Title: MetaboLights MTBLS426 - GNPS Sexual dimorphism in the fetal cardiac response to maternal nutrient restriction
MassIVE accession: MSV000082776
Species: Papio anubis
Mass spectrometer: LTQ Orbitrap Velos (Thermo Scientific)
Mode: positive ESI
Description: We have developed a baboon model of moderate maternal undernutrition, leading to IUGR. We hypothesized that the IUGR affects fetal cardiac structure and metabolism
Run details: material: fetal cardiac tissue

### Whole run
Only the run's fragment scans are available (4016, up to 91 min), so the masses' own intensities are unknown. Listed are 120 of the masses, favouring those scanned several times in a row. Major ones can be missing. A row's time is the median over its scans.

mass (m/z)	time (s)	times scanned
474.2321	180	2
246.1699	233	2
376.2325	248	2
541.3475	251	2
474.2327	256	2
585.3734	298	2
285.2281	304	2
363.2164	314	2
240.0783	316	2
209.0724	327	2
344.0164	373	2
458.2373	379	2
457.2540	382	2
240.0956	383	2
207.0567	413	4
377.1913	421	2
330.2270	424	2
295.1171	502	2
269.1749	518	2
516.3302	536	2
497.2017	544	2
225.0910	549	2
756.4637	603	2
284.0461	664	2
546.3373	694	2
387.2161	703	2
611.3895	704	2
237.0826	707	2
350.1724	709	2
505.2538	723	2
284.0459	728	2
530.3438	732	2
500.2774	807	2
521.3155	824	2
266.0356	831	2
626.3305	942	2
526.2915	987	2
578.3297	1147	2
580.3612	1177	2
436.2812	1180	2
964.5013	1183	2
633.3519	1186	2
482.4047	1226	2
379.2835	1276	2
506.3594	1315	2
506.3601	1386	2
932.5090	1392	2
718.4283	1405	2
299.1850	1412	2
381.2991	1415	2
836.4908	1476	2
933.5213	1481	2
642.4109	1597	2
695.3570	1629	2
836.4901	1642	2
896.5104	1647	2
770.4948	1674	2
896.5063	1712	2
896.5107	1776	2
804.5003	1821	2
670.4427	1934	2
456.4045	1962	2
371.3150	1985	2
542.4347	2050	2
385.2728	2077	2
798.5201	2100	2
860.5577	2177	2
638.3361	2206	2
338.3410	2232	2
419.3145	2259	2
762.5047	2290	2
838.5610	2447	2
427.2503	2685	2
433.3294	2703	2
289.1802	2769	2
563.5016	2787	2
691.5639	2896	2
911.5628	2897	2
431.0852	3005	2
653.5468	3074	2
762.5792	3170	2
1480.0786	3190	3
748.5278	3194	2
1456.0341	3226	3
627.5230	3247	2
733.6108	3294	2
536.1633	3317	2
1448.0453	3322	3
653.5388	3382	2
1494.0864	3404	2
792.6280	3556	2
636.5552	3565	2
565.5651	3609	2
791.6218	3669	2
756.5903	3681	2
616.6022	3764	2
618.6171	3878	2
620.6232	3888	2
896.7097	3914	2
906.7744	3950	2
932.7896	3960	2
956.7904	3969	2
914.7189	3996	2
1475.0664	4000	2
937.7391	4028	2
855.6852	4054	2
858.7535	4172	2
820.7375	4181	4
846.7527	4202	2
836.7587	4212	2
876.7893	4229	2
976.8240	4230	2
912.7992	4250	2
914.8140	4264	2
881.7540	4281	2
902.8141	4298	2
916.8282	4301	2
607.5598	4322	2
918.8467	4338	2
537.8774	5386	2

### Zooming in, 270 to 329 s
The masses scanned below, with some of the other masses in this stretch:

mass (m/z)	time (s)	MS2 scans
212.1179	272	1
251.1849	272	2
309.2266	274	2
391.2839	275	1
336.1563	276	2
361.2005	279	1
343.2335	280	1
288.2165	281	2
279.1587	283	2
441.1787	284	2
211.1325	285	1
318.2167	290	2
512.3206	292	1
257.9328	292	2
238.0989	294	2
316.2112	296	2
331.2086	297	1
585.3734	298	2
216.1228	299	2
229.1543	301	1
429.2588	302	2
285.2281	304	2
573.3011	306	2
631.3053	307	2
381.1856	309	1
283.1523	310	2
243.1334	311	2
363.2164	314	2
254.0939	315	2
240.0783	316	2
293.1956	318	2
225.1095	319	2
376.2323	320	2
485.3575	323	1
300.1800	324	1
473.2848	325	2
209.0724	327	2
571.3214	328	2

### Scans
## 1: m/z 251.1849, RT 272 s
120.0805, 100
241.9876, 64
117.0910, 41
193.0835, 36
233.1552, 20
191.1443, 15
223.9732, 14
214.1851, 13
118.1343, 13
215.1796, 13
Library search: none. Formula: undetermined. By mass alone: 120.0805 C8H10N+, 118.1343 C5H16N3+.

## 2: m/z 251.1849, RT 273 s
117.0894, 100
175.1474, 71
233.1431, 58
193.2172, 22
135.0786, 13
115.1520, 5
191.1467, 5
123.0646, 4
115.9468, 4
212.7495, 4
Tentative composition C12H27O5+. A better scan would help confirm this. Some main peaks are unassigned, so the spectrum may be mixed.

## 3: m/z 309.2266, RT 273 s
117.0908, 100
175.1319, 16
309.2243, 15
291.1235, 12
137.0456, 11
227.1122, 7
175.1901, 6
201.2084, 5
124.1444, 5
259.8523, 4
[M+H]+ of C15H32O6, probably PPG (5), CC(O)COC(C)COC(C)COC(C)COC(C)CO. Likely class: Organooxygen compounds.
Chance of each structure for C15H32O6 [M+H]+:
- PPG (5), CC(O)COC(C)COC(C)COC(C)COC(C)CO (0.72)
- none of these (0.28)
Annotated peaks:
- 309.2243 precursor
- 175.1319 C9H19O3+
- 117.0908 C6H13O2+

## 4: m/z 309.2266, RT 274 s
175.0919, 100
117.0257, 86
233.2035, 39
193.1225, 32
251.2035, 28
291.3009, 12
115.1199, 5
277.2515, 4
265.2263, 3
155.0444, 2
Tentative composition C15H33O6+. A better scan would help confirm this. Some main peaks are unassigned, so the spectrum may be mixed.

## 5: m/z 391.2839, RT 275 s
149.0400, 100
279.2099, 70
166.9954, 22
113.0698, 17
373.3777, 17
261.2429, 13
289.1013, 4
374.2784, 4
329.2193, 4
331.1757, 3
Tentative composition C24H39O4+.

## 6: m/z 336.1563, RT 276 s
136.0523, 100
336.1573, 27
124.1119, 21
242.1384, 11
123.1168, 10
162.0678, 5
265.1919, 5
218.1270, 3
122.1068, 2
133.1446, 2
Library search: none. Formula: undetermined. By mass alone: 124.1119 C8H14N+, 123.1168 C9H15+.

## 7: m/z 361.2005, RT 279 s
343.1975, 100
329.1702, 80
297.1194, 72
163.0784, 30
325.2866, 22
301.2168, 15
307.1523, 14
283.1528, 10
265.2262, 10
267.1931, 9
Tentative composition C21H29O5+. Some main peaks are unassigned, so the spectrum may be mixed.

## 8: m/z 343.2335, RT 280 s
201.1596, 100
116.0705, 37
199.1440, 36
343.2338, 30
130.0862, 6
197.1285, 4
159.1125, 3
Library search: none. Formula candidates: C16H31N4O4+ 0.57. If right, neutral C16H30N4O4, [M+H]+. Assuming C16H31N4O4+: assigned ions: 201.1596 C10H21N2O2+, 199.1440 C10H19N2O2+, 197.1285 C10H17N2O2+, 130.0862 C6H12NO2+, 116.0705 C5H10NO2+.

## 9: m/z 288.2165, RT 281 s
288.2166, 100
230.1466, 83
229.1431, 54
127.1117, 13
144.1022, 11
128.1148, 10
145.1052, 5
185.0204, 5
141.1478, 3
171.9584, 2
Composition C15H30NO4+; not identified further.

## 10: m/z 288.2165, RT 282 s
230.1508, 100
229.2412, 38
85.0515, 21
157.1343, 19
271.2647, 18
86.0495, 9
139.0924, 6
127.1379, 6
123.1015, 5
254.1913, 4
Composition C15H30NO4+; not identified further. A better scan would help confirm this.

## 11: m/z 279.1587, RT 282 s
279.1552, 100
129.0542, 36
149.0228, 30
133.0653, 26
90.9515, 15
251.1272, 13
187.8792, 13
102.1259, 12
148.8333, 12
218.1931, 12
Ion C16H23O4+, likely [M+H]+ of C16H22O4; structure open. Likely class: Benzene and substituted derivatives.
Chance of each structure for C16H22O4 [M+H]+:
- Octyl hydrogen phthalate, CCCCCCCCOC(=O)c1ccccc1C(=O)O (0.17)
- MEHP, CCCCC(CC)COC(=O)c1ccccc1C(=O)O (0.04)
- Diisobutyl phthalate, CC(C)COC(=O)c1ccccc1C(=O)OCC(C)C (0.03)
- none of these (0.76)
Annotated peaks:
- 251.1272 C14H19O4+
- 149.0228 C8H5O3+
- 133.0653 C9H9O+
- 129.0542 C6H9O3+

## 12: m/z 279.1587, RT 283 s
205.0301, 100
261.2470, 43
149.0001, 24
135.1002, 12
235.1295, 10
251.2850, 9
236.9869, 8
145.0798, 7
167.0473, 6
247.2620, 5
Composition C16H23O4+; not identified further. A better scan would help confirm this. Some main peaks are unassigned, so the spectrum may be mixed.

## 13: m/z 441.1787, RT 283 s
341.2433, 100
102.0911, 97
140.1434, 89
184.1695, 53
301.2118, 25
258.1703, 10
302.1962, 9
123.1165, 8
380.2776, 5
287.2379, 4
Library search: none. Formula: undetermined. By mass alone: 140.1434 C9H18N+, 123.1165 C9H15+.

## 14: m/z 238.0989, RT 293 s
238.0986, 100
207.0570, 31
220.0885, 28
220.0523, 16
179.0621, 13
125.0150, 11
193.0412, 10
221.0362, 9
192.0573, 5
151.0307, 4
Likely Ketamine, CNC1(c2ccccc2Cl)CCCCC1=O or a close isomer (C13H16ClNO, [M+H]+). Likely class: Benzene and substituted derivatives.
Chance of each structure for C13H16ClNO [M+H]+:
- Ketamine, CNC1(c2ccccc2Cl)CCCCC1=O (0.37)
- 1-(2-Chloro-N-methylbenzimidoyl)cyclopentanol, CN=C(c1ccccc1Cl)C1(O)CCCC1 (0.10)
- 1-(2-chlorophenyl)-2-methyliminocyclohexan-1-ol, CN=C1CCCCC1(O)c1ccccc1Cl (0.05)
- none of these (0.48)
Annotated peaks:
- 238.0986 precursor
- 220.0885 C13H15ClN+
- 207.0570 C12H12ClO+
- 193.0412 C11H10ClO+
- 192.0573 C11H11ClN+
- 179.0621 C11H12Cl+
- 151.0307 C9H8Cl+
- 125.0150 C7H6Cl+

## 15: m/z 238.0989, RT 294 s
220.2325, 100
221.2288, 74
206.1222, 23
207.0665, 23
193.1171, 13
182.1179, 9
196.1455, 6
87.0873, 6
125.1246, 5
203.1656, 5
Composition C13H17ClNO+; not identified further. A better scan would help confirm this. Some main peaks are unassigned, so the spectrum may be mixed.

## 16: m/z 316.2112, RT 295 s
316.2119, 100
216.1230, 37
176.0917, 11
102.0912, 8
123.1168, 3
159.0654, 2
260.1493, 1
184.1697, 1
[M+H]+ of C16H29NO5; best candidate, uncertain: COC(=O)CCC(=O)OCCN1C(C)(C)CC(O)CC1(C)C.
Chance of each structure for C16H29NO5 [M+H]+:
- COC(=O)CCC(=O)OCCN1C(C)(C)CC(O)CC1(C)C (0.64)
- C=C(CC(=O)OC)OOCCN1C(C)(C)CC(O)CC1(C)C (0.06)
- COC(=O)CCC(=O)OCCN1C(C)(C)CCC(O)C1(C)C (0.03)
- none of these (0.27)
Annotated peaks:
- 316.2119 precursor
- 260.1493 C12H22NO5+
- 216.1230 C10H18NO4+
- 176.0917 C7H14NO4+
- 159.0654 C7H11O4+
- 123.1168 C9H15+
- 102.0912 C5H12NO+

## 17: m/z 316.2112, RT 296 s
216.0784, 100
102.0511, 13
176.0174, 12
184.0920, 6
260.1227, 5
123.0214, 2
Composition C16H30NO5+; not identified further. A better scan would help confirm this. Some main peaks are unassigned, so the spectrum may be mixed.

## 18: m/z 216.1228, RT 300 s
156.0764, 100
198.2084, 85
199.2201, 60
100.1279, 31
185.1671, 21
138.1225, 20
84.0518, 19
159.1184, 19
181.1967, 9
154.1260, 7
Composition C10H18NO4+; not identified further. A better scan would help confirm this. Some main peaks are unassigned, so the spectrum may be mixed.

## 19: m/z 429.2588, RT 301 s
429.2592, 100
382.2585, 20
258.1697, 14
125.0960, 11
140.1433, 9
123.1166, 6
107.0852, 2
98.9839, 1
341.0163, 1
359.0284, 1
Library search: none. Formula candidates: C21H37N2O7+ 0.27. By mass alone: 140.1433 C9H18N+, 123.1166 C9H15+, 107.0852 C8H11+.

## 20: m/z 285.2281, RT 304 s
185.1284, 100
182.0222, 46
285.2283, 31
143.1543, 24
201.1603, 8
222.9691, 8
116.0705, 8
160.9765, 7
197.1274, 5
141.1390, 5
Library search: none. Formula: undetermined. By mass alone: 143.1543 C8H19N2+, 116.0705 C5H10NO2+.

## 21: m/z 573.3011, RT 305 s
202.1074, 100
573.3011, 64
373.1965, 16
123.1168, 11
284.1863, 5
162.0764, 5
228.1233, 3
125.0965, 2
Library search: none. Formula candidates: C27H45N2O11+ 0.71. Assuming C27H45N2O11+: fragments: 373.1965 C17H29N2O7+, 284.1863 C15H26NO4+, 202.1074 C9H16NO4+, 162.0764 C6H12NO4+, 123.1168 C9H15+.

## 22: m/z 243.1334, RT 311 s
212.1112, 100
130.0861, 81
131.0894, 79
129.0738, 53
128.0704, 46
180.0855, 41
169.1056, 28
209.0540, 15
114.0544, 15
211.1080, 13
Tentative composition C11H19N2O4+. A better scan would help confirm this. Some main peaks are unassigned, so the spectrum may be mixed.

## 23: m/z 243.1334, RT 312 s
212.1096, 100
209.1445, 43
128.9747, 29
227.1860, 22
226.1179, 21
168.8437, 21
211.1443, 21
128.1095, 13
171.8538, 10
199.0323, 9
Tentative composition C11H19N2O4+. A better scan would help confirm this. Some main peaks are unassigned, so the spectrum may be mixed.

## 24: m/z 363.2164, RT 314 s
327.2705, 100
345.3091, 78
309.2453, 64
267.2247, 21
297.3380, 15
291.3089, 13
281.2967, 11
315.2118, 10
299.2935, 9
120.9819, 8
Composition C21H31O5+; not identified further. A better scan would help confirm this. Some main peaks are unassigned, so the spectrum may be mixed.

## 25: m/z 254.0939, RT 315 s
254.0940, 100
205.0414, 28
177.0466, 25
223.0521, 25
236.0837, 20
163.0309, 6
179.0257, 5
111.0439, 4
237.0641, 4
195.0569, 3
Ion C13H17ClNO2+, likely [M+H]+ of C13H16ClNO2; structure open. Likely class: Benzene and substituted derivatives.
Chance of each structure for C13H16ClNO2 [M+H]+:
- Cyclohexanone, 2-(2-chlorophenyl)-6-hydroxy-2-(methylamino), CNC1(c2ccccc2Cl)CCCC(O)C1=O (0.24)
- 4-Hydroxyketamine, CNC1(c2ccccc2Cl)CC(O)CCC1=O (0.17)
- CNC1(c2ccccc2Cl)CCC(O)CC1=O (0.13)
- none of these (0.46)
Annotated peaks:
- 254.0940 precursor
- 236.0837 C13H15ClNO+
- 223.0521 C12H12ClO2+
- 205.0414 C12H10ClO+
- 195.0569 C11H12ClO+
- 179.0257 C10H8ClO+
- 177.0466 C11H10Cl+
- 163.0309 C10H8Cl+
- 111.0439 C6H7O2+

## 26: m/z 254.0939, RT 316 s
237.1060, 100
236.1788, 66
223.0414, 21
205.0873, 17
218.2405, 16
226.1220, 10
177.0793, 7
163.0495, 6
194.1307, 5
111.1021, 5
Composition C13H17ClNO2+; not identified further. A better scan would help confirm this. Some main peaks are unassigned, so the spectrum may be mixed.

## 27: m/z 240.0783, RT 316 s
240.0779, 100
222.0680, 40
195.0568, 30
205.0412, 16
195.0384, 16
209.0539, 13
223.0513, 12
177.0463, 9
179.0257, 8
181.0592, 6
Ion C12H15ClNO2+, likely [M+H]+ of C12H14ClNO2; structure open.
Chance of each structure for C12H14ClNO2 [M+H]+:
- Hydroxynorketamine, NC1(c2ccccc2Cl)CCCC(O)C1=O (0.21)
- O=C1CCCCC1(NO)c1ccccc1Cl (in silico) (0.06)
- none of these (0.73)
Annotated peaks:
- 240.0779 precursor
- 223.0513 C12H12ClO2+
- 222.0680 C12H13ClNO+
- 205.0412 C12H10ClO+
- 195.0568 C11H12ClO+
- 179.0257 C10H8ClO+
- 177.0463 C11H10Cl+

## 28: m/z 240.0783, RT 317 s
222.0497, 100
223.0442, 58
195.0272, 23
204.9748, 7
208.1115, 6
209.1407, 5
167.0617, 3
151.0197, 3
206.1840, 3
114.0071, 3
Composition C12H15ClNO2+; not identified further. A better scan would help confirm this. Some main peaks are unassigned, so the spectrum may be mixed.

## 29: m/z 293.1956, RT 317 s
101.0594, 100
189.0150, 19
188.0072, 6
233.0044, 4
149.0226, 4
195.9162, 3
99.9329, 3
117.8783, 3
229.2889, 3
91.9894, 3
Ion C14H29O6+, likely [M+H]+ of C14H28O6; structure open. A better scan would help confirm this.
Annotated peaks:
- 101.0594 C5H9O2+

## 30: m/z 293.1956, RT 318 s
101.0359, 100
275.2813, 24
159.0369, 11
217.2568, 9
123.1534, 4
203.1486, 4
Tentative composition C14H29O6+. A better scan would help confirm this. Some main peaks are unassigned, so the spectrum may be mixed.

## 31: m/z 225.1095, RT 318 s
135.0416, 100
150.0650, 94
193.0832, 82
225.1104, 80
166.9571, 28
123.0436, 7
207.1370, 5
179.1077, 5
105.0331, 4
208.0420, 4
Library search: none. Formula candidates: C10H18NaO4+ 0.09. Precursor loses CH4O to 193.0832.

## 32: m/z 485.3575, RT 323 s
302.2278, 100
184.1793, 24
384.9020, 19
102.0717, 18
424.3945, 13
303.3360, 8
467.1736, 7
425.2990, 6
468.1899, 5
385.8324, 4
Composition C26H49N2O6+; not identified further. A better scan would help confirm this. Some main peaks are unassigned, so the spectrum may be mixed.

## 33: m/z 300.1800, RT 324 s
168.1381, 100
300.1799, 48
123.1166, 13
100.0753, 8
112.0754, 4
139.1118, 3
Composition C15H26NO5+; not identified further.
Annotated peaks:
- 300.1799 precursor
- 168.1381 C10H18NO+
- 123.1166 C9H15+
- 112.0754 C6H10NO+
- 100.0753 C5H10NO+

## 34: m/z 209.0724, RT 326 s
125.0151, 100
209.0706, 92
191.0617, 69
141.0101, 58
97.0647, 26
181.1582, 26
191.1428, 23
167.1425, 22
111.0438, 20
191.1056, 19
Tentative composition C12H14ClO+. This spectrum alone may not be enough to confirm it.
Annotated peaks:
- 209.0706 precursor
- 191.0617 C12H12Cl+
- 141.0101 C7H6ClO+
- 125.0151 C7H6Cl+
- 97.0647 C6H9O+

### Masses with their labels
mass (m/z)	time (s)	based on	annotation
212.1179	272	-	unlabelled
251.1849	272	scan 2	tentatively C12H27O5+ (the spectrum may be mixed)
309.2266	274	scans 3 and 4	likely PPG (5), C15H32O6 [M+H]+, usually a lab contaminant
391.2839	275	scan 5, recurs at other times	tentatively C24H39O4+ (perhaps background, or a peak's tail)
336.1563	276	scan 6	unlabelled
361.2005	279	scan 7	tentatively C21H29O5+ (the spectrum may be mixed)
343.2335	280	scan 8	unlabelled
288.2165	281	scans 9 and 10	probably C15H30NO4+
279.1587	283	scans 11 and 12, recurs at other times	probably C16H22O4 [M+H]+ (perhaps background, or a peak's tail)
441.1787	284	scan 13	unlabelled
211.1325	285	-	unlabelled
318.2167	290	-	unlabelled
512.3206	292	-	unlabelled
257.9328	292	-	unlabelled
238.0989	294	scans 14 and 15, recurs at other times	likely Ketamine or an isomer, C13H16ClNO [M+H]+ (perhaps background, or a peak's tail)
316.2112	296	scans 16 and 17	tentatively COC(=O)CCC(=O)OCCN1C(C)(C)CC(O)CC1(C)C, C16H29NO5 [M+H]+, usually a lab contaminant
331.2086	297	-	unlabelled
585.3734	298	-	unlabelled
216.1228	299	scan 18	probably C10H18NO4+ (the spectrum may be mixed)
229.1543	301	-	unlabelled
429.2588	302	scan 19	unlabelled
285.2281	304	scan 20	unlabelled
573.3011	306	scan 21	unlabelled
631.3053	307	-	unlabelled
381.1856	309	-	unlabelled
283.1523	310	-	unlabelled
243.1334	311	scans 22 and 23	tentatively C11H19N2O4+ (the spectrum may be mixed)
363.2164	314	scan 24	probably C21H31O5+ (the spectrum may be mixed)
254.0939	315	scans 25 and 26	probably C13H16ClNO2 [M+H]+
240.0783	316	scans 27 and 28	probably C12H14ClNO2 [M+H]+
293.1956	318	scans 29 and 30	probably C14H28O6 [M+H]+
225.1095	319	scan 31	unlabelled
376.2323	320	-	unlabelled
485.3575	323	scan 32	probably C26H49N2O6+ (the spectrum may be mixed)
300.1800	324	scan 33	C15H26NO5+
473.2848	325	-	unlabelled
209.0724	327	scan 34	tentatively C12H14ClO+
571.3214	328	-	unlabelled